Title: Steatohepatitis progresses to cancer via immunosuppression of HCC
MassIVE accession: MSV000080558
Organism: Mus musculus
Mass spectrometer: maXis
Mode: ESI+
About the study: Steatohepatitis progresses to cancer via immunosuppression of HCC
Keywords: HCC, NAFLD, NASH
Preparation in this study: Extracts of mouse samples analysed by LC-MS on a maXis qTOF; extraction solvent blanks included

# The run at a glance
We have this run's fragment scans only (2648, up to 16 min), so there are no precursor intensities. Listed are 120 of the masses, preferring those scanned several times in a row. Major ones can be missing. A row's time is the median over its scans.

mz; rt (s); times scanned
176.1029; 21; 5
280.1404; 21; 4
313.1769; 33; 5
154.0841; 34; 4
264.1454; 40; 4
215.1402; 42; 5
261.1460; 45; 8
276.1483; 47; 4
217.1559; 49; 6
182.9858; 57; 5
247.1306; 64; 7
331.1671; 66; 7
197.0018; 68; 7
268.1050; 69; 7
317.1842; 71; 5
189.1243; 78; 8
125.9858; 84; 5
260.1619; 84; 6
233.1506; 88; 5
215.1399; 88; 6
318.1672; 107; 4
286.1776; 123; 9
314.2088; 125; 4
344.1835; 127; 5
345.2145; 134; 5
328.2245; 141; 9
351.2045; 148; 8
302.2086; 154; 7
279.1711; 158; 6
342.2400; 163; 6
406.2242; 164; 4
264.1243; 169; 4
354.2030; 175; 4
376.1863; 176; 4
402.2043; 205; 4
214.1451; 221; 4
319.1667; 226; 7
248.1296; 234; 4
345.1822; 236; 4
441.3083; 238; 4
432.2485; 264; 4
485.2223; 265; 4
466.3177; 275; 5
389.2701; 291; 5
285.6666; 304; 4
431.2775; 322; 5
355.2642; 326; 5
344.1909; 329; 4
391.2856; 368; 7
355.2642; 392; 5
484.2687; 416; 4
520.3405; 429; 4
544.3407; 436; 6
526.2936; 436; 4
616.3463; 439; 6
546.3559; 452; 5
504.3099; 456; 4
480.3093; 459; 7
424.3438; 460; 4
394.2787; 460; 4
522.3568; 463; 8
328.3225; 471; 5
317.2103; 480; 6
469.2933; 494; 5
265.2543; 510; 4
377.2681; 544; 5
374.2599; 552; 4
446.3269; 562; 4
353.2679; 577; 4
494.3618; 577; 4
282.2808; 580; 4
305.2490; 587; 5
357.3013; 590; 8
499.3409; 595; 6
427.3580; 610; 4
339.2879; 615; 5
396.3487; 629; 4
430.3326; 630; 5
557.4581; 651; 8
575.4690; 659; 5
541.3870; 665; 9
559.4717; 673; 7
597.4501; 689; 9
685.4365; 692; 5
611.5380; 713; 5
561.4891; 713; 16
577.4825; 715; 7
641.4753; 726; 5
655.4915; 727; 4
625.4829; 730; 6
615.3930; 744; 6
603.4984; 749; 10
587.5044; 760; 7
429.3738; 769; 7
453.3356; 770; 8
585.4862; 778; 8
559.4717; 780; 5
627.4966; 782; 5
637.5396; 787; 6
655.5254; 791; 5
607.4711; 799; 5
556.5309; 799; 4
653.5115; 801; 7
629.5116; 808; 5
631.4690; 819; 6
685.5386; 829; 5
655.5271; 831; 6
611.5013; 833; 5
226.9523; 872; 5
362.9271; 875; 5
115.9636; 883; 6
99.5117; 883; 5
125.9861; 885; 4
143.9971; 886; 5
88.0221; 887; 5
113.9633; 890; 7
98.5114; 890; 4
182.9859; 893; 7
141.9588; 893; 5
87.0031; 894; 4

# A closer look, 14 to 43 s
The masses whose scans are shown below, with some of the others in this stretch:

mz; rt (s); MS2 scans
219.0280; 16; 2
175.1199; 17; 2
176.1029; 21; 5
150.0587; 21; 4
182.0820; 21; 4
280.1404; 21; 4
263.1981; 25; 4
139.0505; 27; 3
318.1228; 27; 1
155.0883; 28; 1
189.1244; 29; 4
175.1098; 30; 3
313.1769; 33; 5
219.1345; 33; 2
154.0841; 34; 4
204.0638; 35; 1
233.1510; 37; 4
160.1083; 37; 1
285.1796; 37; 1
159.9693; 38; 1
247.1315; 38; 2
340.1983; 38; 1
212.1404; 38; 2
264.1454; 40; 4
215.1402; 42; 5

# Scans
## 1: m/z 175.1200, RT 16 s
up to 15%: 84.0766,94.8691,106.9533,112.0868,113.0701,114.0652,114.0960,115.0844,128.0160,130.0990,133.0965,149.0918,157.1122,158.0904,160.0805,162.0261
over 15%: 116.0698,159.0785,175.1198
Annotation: Losses from the precursor: CH3NO to 130.0990. Ion formula C6H15N4O2+; adduct and structure open. This scan alone may not settle the call.

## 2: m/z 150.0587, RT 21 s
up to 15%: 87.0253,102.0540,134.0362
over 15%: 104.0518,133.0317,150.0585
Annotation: Losses from the precursor: NH3 to 133.0317, CH2O2 to 104.0518, CH4S to 102.0540. Ion formula C5H12NO2S+; adduct and structure open. This scan alone may not settle the call.

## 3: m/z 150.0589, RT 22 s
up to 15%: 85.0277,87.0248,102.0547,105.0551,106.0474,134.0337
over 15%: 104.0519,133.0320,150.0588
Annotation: Losses from the precursor: NH3 to 133.0320, CH4S to 102.0547. Ion formula C5H12NO2S+; adduct and structure open. This scan alone may not settle the call.

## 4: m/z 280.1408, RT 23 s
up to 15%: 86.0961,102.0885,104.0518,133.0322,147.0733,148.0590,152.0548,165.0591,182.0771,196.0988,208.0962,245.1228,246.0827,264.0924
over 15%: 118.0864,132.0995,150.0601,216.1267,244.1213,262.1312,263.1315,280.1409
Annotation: Losses from the precursor: C6H10O5 to 118.0864. Tentative composition C11H22NO7+. This scan alone may not settle the call.

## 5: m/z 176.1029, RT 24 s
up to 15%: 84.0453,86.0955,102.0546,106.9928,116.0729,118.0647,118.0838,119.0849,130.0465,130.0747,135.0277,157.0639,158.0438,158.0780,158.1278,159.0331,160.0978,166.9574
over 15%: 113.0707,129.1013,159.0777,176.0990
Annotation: Tentative formulas, best first: C6H14N3O3+, score 0.85. If right, neutral C6H13N3O3, [M+H]+. If C6H14N3O3+: peaks explained: 159.0777 C6H11N2O3+, 113.0707 C5H9N2O+. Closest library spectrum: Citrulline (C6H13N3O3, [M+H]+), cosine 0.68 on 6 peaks; too weak to name it.

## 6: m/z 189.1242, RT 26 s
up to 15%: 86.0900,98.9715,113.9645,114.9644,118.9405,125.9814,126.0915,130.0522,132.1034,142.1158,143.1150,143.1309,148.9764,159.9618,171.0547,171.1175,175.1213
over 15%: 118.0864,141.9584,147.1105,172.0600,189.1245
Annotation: Likely formula C8H16N2O3 ([M+H]+, ion C8H17N2O3+).

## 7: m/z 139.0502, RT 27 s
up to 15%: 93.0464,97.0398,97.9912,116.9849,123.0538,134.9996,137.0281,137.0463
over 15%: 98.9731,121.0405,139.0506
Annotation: Losses from the precursor: H2O to 121.0405, C2H2O to 97.0398. [M+H]+ of C6H6N2O2, probably Urocanic acid, O=C(O)C=Cc1cnc[nH]1.

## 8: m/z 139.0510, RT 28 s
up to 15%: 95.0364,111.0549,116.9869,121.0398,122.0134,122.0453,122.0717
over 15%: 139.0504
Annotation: Losses from the precursor: H2O to 121.0398, CO to 111.0549. Likely formula C6H6N2O2 ([M+H]+, ion C6H7N2O2+).

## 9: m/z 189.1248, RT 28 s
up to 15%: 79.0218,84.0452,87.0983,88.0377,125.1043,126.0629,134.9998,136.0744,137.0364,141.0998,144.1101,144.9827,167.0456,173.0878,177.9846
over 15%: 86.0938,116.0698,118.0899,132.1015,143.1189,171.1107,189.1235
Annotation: Losses from the precursor: CH2O2 to 143.1189. Assigned product ions: 143.1189 C7H15N2O+, 132.1015 C6H14NO2+, 116.0698 C5H10NO2+, 84.0452 C4H6NO+. Likely formula C8H16N2O3 ([M+H]+, ion C8H17N2O3+).

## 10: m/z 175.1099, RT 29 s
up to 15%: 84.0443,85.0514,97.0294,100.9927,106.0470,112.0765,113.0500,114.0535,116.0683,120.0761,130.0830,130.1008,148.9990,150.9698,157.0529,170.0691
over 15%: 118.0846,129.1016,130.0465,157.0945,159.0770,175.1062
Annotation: Low-mass fragments fit 112.0765 C6H10NO+.

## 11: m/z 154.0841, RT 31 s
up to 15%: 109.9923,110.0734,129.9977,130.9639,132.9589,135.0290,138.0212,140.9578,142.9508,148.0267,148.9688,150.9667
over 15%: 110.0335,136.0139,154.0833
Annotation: Tentative composition C6H13NNaO2+. This scan alone may not settle the call.

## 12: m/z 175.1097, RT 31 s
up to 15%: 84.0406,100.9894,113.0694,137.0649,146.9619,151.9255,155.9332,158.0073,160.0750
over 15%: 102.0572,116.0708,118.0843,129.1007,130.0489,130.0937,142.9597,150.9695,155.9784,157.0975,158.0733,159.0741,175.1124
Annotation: Low-mass fragments fit 116.0708 C5H10NO2+.

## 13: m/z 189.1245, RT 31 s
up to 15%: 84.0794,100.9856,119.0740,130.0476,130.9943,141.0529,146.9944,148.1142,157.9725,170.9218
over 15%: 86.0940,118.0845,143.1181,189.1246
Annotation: Losses from the precursor: CH2O2 to 143.1181. Likely formula C8H16N2O3 ([M+H]+, ion C8H17N2O3+).

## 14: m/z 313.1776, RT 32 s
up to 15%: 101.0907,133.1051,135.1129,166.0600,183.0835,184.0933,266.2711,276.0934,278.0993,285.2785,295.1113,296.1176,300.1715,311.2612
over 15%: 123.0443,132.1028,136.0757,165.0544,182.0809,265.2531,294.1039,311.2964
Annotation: Low-mass fragments fit 135.1129 C5H15N2O2+, 132.1028 C6H14NO2+. Tentative formulas, best first: C15H25N2O5+, score 0.20.

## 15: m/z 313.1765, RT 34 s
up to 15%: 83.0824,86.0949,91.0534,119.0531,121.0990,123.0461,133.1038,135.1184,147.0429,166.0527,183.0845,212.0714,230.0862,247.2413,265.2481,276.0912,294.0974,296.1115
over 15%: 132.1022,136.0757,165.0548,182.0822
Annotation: Tentative formulas, best first: C15H25N2O5+, score 0.24.

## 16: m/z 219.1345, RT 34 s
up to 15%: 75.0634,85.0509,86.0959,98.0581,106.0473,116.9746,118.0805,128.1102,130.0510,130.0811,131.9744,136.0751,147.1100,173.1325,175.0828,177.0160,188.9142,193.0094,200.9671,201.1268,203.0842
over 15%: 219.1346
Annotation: Likely formula C9H18N2O4 ([M+H]+, ion C9H19N2O4+).

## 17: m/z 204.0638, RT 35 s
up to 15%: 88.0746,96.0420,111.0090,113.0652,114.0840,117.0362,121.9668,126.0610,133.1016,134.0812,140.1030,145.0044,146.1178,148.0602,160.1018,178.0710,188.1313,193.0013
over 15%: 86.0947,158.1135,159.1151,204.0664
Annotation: Unknown.

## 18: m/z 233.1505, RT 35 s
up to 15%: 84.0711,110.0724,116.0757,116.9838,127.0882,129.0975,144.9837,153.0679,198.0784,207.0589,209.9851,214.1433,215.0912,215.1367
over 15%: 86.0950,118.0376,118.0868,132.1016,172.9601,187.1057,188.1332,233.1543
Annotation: Likely formula C10H20N2O4 ([M+H]+, ion C10H21N2O4+).

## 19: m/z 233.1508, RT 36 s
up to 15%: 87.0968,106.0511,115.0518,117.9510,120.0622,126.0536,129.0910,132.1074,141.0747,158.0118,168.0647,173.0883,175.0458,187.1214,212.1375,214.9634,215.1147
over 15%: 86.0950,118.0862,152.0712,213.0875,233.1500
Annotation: Tentative composition C10H21N2O4+.

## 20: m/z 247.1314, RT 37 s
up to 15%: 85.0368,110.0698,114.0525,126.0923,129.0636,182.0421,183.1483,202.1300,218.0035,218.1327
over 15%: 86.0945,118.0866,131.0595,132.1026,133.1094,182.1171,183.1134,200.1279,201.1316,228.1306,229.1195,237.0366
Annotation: Losses from the precursor: H2O to 229.1195. Low-mass fragments fit 132.1026 C6H14NO2+, 126.0923 C7H12NO+.

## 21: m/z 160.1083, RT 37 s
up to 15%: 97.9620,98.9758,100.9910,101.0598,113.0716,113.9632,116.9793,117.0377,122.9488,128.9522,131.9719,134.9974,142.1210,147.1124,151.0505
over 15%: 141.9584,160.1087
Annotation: Tentative composition C6H14N3O2+. This spectrum alone may not be enough to confirm it.

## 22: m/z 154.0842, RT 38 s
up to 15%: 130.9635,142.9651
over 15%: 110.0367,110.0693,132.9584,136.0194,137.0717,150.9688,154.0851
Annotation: Tentative composition C6H13NNaO2+. This scan alone may not settle the call.

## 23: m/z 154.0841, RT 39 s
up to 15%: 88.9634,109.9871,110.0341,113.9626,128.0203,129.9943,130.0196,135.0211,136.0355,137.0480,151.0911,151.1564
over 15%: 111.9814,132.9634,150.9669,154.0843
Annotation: Tentative composition C6H13NNaO2+. This scan alone may not settle the call.

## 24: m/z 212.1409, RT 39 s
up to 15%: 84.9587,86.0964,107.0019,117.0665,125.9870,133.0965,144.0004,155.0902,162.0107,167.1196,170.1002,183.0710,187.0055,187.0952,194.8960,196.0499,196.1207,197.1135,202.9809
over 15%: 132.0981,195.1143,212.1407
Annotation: Losses from the precursor: NH3 to 195.1143, CH3NO to 167.1196. Ion formula C10H18N3O2+; adduct and structure open. This scan alone may not settle the call.
Chance of each structure for C10H17N3O2 [M+H]+:
- NCCCC1NC(=O)C2CCCN2C1=O (0.23)
- other (0.77)

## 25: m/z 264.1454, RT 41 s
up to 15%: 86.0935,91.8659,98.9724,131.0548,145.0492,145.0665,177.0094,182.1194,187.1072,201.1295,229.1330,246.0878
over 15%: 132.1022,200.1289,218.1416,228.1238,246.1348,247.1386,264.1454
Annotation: Losses from the precursor: H2O to 246.1348, 2 H2O to 228.1238, CH2O2 + H2O to 200.1289, C5H8O4 to 132.1022. Ion formula C11H22NO6+; adduct and structure open. This scan alone may not settle the call.

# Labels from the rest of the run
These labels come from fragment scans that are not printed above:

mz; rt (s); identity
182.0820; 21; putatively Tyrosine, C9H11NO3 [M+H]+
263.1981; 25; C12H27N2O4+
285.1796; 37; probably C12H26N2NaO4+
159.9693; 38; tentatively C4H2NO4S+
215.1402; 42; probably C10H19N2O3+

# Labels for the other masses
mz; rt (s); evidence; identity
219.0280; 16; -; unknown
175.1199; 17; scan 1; probably C6H15N4O2+
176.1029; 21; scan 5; unknown
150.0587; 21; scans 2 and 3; probably C5H12NO2S+
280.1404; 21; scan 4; tentatively C11H22NO7+
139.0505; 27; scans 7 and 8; likely Urocanic acid, C6H6N2O2 [M+H]+
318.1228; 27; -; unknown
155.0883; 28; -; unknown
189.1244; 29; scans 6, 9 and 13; probably C8H16N2O3 [M+H]+
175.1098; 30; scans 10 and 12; unknown
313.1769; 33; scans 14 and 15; unknown
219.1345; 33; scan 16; probably C9H18N2O4 [M+H]+
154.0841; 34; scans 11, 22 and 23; tentatively C6H13NNaO2+
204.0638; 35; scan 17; unknown
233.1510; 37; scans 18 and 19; probably C10H20N2O4 [M+H]+
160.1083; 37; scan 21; tentatively C6H14N3O2+
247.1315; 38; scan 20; unknown
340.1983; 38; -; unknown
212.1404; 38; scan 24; probably C10H18N3O2+
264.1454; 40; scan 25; probably C11H22NO6+